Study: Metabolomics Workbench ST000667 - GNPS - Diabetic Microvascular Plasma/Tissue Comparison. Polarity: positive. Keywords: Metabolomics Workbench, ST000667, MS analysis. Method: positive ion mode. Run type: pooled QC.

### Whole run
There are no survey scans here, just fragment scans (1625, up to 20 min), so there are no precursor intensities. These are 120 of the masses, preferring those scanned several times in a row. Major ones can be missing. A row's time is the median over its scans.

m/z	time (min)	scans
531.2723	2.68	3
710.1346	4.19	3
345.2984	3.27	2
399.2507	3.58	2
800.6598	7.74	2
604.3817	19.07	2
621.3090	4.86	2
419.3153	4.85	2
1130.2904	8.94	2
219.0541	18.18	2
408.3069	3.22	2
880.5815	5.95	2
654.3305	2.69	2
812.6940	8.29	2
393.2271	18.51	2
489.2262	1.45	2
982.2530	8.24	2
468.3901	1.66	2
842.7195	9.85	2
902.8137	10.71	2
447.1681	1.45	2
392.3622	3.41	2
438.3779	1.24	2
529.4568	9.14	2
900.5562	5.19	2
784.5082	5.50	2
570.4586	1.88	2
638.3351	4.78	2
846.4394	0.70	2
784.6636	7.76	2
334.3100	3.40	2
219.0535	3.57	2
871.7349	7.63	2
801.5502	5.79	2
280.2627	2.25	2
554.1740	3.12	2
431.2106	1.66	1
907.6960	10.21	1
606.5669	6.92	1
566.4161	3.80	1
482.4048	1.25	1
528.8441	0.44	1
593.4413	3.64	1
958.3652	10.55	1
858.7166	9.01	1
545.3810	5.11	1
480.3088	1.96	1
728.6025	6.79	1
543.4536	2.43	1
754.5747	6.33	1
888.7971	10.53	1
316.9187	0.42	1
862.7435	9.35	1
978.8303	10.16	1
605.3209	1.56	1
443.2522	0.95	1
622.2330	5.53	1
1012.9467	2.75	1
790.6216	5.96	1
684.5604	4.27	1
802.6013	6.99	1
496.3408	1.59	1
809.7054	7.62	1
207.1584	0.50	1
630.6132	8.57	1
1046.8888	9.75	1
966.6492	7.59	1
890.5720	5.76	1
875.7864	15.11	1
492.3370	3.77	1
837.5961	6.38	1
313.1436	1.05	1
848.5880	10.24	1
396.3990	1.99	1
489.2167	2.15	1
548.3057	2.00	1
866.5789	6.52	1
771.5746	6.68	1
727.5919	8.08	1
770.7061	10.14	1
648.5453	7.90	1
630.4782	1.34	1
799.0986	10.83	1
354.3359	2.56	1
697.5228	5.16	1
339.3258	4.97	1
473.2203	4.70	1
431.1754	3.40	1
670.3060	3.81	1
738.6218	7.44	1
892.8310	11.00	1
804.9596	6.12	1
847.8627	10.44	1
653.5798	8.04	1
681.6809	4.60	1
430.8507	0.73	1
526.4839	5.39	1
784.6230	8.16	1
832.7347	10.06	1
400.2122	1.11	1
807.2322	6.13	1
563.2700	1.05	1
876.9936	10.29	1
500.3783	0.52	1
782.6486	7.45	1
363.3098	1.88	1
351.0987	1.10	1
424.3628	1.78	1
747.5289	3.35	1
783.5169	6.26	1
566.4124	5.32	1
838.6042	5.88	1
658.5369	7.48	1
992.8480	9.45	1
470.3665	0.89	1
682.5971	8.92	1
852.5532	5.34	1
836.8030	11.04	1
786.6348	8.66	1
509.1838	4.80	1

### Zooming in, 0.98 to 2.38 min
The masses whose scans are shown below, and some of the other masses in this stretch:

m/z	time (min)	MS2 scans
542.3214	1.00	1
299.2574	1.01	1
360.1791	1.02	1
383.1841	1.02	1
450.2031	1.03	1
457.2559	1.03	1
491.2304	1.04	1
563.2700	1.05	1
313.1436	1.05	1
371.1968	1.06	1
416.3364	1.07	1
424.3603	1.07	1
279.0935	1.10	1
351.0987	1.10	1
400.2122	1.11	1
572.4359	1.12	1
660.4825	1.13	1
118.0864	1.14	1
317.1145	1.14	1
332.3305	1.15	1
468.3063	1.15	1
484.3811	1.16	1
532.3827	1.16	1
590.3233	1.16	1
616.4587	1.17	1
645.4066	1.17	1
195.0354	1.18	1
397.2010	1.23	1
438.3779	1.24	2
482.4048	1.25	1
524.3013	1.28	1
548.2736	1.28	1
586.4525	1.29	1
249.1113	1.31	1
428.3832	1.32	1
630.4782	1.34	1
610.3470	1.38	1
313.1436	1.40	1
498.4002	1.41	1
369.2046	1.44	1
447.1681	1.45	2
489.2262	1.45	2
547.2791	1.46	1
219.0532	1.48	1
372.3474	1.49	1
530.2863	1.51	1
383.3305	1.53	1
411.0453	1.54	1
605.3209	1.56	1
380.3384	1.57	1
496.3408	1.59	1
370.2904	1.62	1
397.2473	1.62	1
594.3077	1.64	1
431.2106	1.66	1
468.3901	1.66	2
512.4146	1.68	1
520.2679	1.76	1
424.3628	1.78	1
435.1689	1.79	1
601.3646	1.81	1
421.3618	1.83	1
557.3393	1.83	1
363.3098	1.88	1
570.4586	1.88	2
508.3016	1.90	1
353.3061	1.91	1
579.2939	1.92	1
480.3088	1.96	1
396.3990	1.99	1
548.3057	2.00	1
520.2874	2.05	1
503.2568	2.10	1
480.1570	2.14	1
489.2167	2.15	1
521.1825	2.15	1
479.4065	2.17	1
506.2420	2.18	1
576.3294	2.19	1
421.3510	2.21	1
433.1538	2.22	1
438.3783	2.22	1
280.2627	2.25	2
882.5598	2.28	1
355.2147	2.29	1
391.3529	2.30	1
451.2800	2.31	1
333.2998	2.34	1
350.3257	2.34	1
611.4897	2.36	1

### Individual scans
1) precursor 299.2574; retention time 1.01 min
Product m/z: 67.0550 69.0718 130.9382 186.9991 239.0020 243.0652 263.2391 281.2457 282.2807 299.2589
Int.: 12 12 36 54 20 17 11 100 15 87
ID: Ion formula C18H35O3+; adduct and structure open. This scan alone may not settle the call.

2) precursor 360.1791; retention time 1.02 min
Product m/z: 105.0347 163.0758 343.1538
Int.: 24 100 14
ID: Tentatively Di(propylene glycol) dibenzoate, CC(COCC(C)OC(=O)c1ccccc1)OC(=O)c1ccccc1 or a related isomer (C20H22O5, [M+NH4]+).
Assigned peaks:
105.0347 C7H5O+
163.0758 C10H11O2+
343.1538 C20H23O5+
Chance of each structure for C20H22O5 [M+NH4]+:
Di(propylene glycol) dibenzoate, CC(COCC(C)OC(=O)c1ccccc1)OC(=O)c1ccccc1 (0.40)
3-(3-benzoyloxypropoxy)propyl benzoate, O=C(OCCCOCCCOC(=O)c1ccccc1)c1ccccc1 (0.08)
2-(2-benzoyloxypropoxy)propyl benzoate, CC(COC(=O)c1ccccc1)OCC(C)OC(=O)c1ccccc1 (0.04)
2-(1-benzoyloxypropan-2-yloxy)propyl benzoate, CC(COC(=O)c1ccccc1)OC(C)COC(=O)c1ccccc1 (0.03)
other (0.45)

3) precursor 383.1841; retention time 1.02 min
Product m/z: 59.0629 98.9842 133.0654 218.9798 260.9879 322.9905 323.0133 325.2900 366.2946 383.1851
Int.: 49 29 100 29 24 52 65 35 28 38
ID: Best ion formula, uncertain: C23H27O5+.

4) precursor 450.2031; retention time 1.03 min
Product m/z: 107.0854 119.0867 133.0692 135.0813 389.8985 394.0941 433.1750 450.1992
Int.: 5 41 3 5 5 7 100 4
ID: Low-mass fragments fit 135.0813 C9H11O+, 119.0867 C9H11+. Tentative formulas, best first: C23H30F2N3O2S+ 0.15; C25H28N3O5+ 0.10. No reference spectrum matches.

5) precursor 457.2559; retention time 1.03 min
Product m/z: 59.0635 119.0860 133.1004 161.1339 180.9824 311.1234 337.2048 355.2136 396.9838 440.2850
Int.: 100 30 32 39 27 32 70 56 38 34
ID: Low-mass fragments fit 161.1339 C12H17+, 119.0860 C9H11+. No formula scored well. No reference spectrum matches.

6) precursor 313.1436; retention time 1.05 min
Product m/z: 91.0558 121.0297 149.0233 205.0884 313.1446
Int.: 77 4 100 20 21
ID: [M+H]+ of C19H20O4; probably Benzyl butyl phthalate, CCCCOC(=O)c1ccccc1C(=O)OCc1ccccc1 or a near isomer. Likely class: Benzene and substituted derivatives.
Assigned peaks:
121.0297 C7H5O2+
149.0233 C8H5O3+
313.1446 C19H21O4+ (precursor)
Chance of each structure for C19H20O4 [M+H]+:
Benzyl butyl phthalate, CCCCOC(=O)c1ccccc1C(=O)OCc1ccccc1 (0.45)
other (0.55)

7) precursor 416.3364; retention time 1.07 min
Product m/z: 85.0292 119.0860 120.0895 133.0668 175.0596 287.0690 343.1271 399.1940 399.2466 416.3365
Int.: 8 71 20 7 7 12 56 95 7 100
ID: Low-mass fragments fit 119.0860 C9H11+, 85.0292 C4H5O2+. No formula scored well. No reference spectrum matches.

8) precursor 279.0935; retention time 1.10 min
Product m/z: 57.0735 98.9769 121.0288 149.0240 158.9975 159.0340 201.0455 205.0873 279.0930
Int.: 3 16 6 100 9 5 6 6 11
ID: Ion formula C18H16OP+; adduct and structure open. Some main peaks are unassigned, so the spectrum may be mixed.

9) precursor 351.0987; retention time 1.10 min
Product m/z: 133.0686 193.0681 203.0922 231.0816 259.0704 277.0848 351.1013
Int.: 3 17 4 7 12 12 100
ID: Appears at about the same time as scan 6, and together they fit one molecule, C19H20O4, as [M+H]+ there and [M+K]+ here. The ion is then C19H20KO4+.

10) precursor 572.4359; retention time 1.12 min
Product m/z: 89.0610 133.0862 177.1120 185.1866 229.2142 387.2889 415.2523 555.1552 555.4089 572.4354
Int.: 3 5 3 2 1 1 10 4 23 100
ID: Tentatively CCCCCCCCCCOCCOCCOCCOCCOCCOCCOCCOCCOCCO or a related isomer (C28H58O10, [M+NH4]+). Likely class: Organooxygen compounds.
Assigned peaks:
89.0610 C4H9O2+
133.0862 C6H13O3+
177.1120 C8H17O4+
415.2523 C18H39O10+
555.4089 C28H59O10+
572.4354 C28H62NO10+ (precursor)

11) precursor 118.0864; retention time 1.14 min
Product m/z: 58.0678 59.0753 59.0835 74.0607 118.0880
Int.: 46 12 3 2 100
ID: Best ion formula, uncertain: C5H12NO2+.

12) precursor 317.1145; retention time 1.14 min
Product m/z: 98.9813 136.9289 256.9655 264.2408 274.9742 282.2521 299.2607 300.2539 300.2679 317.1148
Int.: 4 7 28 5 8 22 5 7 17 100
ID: No formula scored well. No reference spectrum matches.

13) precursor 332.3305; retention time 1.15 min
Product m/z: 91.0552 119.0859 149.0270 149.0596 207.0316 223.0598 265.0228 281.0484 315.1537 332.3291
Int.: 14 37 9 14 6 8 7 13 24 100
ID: Low-mass fragments fit 119.0859 C9H11+, 91.0552 C7H7+. Often a marker: 91.0552 (benzyl or tropylium); isomers are possible. No formula scored well. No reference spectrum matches.

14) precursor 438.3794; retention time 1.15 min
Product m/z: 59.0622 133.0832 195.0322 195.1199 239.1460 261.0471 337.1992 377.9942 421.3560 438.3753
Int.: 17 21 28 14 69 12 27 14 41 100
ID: Best ion formula, uncertain: C23H52NO6+. The call may need more than this one scan.

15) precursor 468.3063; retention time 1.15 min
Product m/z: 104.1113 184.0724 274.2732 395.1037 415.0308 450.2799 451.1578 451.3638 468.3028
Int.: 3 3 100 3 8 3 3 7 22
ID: Ion formula C22H47NO7P+; adduct and structure open. Likely class: Glycerophospholipids. This scan alone may not settle the call.
Assigned peaks:
274.2732 C16H36NO2+

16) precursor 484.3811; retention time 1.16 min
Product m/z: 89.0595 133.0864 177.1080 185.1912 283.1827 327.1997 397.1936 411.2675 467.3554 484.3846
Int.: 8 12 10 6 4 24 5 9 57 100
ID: Best ion formula, uncertain: C24H54NO8+. This scan alone may not settle the call.

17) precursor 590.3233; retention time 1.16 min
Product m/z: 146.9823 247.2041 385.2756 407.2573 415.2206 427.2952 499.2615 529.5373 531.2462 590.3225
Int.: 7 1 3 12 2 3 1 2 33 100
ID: Tentatively the lipid LPC 22:6 (C30H50NO7P, [M+Na]+).
Assigned peaks:
146.9823 C2H5NaO4P+
247.2041 C15H28NaO+
385.2756 C25H37O3+
415.2206 C19H37NaO6P+
531.2462 C27H41NaO7P+
590.3225 C30H50NNaO7P+ (precursor)

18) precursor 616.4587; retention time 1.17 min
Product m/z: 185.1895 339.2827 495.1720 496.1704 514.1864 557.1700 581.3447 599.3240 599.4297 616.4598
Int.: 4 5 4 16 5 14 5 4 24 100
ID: Best ion formula, uncertain: C30H66NO11+. This scan alone may not settle the call.

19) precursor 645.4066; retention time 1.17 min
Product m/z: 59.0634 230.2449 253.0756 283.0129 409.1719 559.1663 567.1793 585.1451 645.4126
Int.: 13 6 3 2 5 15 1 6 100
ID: Ion formula C36H57N2O8+; adduct and structure open. Another ion of the same compound would help confirm this.

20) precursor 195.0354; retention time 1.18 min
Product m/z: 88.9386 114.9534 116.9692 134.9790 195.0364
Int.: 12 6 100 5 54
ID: Reads as inorganic or metal-containing ion.

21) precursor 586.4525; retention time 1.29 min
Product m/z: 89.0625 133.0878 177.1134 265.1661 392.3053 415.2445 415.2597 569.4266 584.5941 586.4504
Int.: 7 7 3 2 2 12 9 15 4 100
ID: Ion formula C29H64NO10+; adduct and structure open. This scan alone may not settle the call.

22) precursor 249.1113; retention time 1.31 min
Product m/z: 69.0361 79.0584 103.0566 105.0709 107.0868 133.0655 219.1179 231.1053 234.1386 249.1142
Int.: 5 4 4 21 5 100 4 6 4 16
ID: Tentative formulas, best first: C14H17O4+ 0.88. If right, neutral C14H16O4, [M+H]+. Under C14H17O4+: assigned product ions: 133.0655 C9H9O+, 107.0868 C8H11+, 105.0709 C8H9+. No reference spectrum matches.

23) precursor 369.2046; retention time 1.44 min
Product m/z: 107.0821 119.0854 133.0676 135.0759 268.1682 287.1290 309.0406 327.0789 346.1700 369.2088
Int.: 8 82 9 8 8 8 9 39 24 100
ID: Low-mass fragments fit 119.0854 C9H11+. No formula scored well. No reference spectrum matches.

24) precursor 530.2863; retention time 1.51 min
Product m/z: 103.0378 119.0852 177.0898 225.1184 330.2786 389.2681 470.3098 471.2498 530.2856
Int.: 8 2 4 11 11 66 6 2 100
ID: Best ion formula, uncertain: C26H45NO8P+.
Assigned peaks:
330.2786 C22H36NO+
389.2681 C24H37O4+
530.2856 C26H45NO8P+ (precursor)

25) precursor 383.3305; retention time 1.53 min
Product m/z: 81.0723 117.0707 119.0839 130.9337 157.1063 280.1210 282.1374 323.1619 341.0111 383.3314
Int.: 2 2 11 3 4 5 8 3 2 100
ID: Best ion formula, uncertain: C27H43O+. The call may need more than this one scan.

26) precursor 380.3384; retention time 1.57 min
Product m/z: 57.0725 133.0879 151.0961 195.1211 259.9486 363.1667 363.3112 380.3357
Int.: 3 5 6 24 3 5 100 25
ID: No formula scored well. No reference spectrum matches.

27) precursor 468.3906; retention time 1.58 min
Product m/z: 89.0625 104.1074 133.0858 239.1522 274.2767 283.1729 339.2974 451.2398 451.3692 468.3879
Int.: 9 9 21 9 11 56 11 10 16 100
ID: Ion formula C24H54NO7+; adduct and structure open. This scan alone may not settle the call.

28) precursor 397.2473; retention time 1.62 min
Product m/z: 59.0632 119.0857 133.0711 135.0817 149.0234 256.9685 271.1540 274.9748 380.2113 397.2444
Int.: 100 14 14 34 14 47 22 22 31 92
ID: Low-mass fragments fit 135.0817 C9H11O+, 119.0857 C9H11+. No formula scored well. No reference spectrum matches.

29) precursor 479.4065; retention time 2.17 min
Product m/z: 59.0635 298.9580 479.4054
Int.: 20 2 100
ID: Best ion formula, uncertain: C25H55N2O6+. Another ion of the same compound would help confirm this.

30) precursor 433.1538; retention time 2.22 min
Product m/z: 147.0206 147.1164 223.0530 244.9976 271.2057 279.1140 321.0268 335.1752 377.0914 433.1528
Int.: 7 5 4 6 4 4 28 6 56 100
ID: Best ion formula, uncertain: C19H31O7P2+.
Assigned peaks:
147.0206 C5H8O3P+
147.1164 C11H15+
223.0530 C11H12O3P+
244.9976 C5H11O7P2+
377.0914 C15H23O7P2+
433.1528 C19H31O7P2+ (precursor)
Chance of each structure for C19H30O7P2 [M+H]+:
CC(C)(C)c1ccc(OP2(=O)OCC3(COP(=O)(O)C3)CO2)c(C(C)(C)C)c1 (in silico) (0.16)
other (0.84)

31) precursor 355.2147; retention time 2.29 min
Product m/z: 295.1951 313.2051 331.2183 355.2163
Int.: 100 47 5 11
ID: Precursor loses C2H2O to 313.2051, C2H4O2 to 295.1951. Tentative formulas, best first: C17H31N4O2S+ 0.24. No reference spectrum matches.

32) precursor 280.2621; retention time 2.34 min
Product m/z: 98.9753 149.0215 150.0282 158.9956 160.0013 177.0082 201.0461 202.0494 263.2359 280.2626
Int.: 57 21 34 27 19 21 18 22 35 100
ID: Best ion formula, uncertain: C18H34NO+. Some main peaks are unassigned, so the spectrum may be mixed.

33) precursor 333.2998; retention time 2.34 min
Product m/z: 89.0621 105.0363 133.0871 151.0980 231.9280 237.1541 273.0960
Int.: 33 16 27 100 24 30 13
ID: Tentatively 2-[2-(2-tridecoxyethoxy)ethoxy]ethanol, CCCCCCCCCCCCCOCCOCCOCCO or a related isomer (C19H40O4, [M+H]+). This scan alone may not settle the call.
Assigned peaks:
151.0980 C6H15O4+

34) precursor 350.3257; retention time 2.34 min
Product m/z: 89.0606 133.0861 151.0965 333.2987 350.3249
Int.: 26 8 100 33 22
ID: Comes out with scan 33, and the two masses fit one molecule, C19H40O4, as [M+H]+ there and [M+NH4]+ here. Tentatively 2-[2-(2-tridecoxyethoxy)ethoxy]ethanol, CCCCCCCCCCCCCOCCOCCOCCO or a related isomer (C19H40O4, [M+NH4]+). Likely class: Organooxygen compounds.
Assigned peaks:
151.0965 C6H15O4+
333.2987 C19H41O4+
350.3249 C19H44NO4+ (precursor)

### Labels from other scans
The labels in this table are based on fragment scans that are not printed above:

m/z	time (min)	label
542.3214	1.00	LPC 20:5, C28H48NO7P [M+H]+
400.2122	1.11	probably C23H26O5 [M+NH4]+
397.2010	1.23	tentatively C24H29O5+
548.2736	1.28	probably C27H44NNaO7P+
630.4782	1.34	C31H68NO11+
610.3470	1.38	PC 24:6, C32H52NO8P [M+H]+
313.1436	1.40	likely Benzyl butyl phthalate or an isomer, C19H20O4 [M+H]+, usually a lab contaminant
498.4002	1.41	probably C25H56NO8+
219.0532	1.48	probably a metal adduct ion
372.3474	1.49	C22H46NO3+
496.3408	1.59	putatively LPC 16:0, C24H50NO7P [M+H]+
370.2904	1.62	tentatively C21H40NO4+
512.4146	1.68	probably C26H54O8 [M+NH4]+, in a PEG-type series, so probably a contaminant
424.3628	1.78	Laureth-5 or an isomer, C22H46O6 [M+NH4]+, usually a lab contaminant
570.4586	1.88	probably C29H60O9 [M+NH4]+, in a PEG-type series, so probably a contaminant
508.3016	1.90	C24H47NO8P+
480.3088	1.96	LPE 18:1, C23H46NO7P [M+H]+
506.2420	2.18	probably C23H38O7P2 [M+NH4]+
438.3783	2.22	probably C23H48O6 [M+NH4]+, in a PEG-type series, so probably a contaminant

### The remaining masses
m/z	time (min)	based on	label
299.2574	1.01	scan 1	probably C18H35O3+
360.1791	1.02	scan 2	tentatively Di(propylene glycol) dibenzoate or an isomer, C20H22O5 [M+NH4]+, usually a lab contaminant
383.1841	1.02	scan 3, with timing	probably [M+H]+ of the molecule that gives 400.2122 (C23H26O5)
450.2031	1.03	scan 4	no label
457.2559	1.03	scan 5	no label
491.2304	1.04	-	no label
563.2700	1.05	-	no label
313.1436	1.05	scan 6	likely Benzyl butyl phthalate or an isomer, C19H20O4 [M+H]+, usually a lab contaminant
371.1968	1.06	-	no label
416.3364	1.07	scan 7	no label
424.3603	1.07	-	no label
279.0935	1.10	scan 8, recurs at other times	probably C18H16OP+ (the spectrum may be mixed) (perhaps background, or a peak's tail)
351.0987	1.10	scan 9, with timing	probably [M+K]+ of the molecule that gives 313.1436 (likely Benzyl butyl phthalate or an isomer), usually a lab contaminant
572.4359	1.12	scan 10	tentatively CCCCCCCCCCOCCOCCOCCOCCOCCOCCOCCOCCOCCO or an isomer, C28H58O10 [M+NH4]+, usually a lab contaminant
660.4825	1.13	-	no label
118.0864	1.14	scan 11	tentatively C5H12NO2+
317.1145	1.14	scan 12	no label
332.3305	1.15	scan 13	no label
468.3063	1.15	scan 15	probably C22H47NO7P+
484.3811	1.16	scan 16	tentatively C24H54NO8+
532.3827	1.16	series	likely a PEG-type polymer or detergent, one of a series with steps of C2H4O
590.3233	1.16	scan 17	tentatively LPC 22:6, C30H50NO7P [M+Na]+
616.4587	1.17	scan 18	tentatively C30H66NO11+
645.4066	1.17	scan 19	probably C36H57N2O8+
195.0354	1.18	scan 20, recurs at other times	probably an inorganic or metal-containing ion (perhaps background, or a peak's tail)
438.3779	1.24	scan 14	tentatively C23H52NO6+
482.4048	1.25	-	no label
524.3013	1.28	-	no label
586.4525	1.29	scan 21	probably C29H64NO10+
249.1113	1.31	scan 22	no label
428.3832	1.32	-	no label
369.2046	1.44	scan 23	no label
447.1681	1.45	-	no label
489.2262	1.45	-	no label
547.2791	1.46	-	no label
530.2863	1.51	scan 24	tentatively C26H45NO8P+
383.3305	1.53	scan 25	tentatively C27H43O+
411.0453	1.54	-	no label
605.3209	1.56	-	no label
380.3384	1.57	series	likely a PEG-type polymer or detergent, one of a series with steps of C2H4O
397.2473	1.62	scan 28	no label
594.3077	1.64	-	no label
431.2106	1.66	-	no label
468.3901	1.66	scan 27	probably C24H54NO7+, in a PEG-type series, so probably a contaminant
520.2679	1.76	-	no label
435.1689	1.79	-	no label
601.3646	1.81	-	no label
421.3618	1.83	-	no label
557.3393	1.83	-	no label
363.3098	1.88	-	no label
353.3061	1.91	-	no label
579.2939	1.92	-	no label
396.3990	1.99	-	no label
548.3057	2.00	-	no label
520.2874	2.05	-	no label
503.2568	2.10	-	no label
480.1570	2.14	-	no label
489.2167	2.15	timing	probably [M+H]+ of the molecule that gives 506.2420 (C23H38O7P2)
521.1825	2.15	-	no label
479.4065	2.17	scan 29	tentatively C25H55N2O6+
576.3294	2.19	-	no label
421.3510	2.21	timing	probably [M+H]+ of the molecule that gives 438.3783 (C23H48O6), in a PEG-type series, so probably a contaminant
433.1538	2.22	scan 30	tentatively C19H31O7P2+
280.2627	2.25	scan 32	tentatively C18H34NO+ (the spectrum may be mixed)
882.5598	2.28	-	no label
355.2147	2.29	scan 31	no label
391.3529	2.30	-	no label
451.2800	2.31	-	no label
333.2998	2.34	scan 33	tentatively 2-[2-(2-tridecoxyethoxy)ethoxy]ethanol or an isomer, C19H40O4 [M+H]+, usually a lab contaminant
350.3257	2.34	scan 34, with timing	probably [M+NH4]+ of the molecule that gives 333.2998 (tentatively 2-[2-(2-tridecoxyethoxy)ethoxy]ethanol or an isomer), usually a lab contaminant
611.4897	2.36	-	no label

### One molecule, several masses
- At 1.05 min, 2 masses probably come from one molecule, likely Benzyl butyl phthalate or an isomer (C19H20O4), usually a lab contaminant: 313.1436 [M+H]+ and 351.0987 [M+K]+.
- At 1.11 min, 2 masses probably come from one molecule, C23H26O5: 400.2122 [M+NH4]+ and 383.1841 [M+H]+.
- At 2.18 min, 2 masses probably come from one molecule, C23H38O7P2: 506.2420 [M+NH4]+ and 489.2167 [M+H]+.
- At 2.22 min, 2 masses probably come from one molecule, C23H48O6, in a PEG-type series, so probably a contaminant: 438.3783 [M+NH4]+ and 421.3510 [M+H]+.
- At 2.34 min, 2 masses probably come from one molecule, tentatively 2-[2-(2-tridecoxyethoxy)ethoxy]ethanol or an isomer (C19H40O4), usually a lab contaminant: 333.2998 [M+H]+ and 350.3257 [M+NH4]+.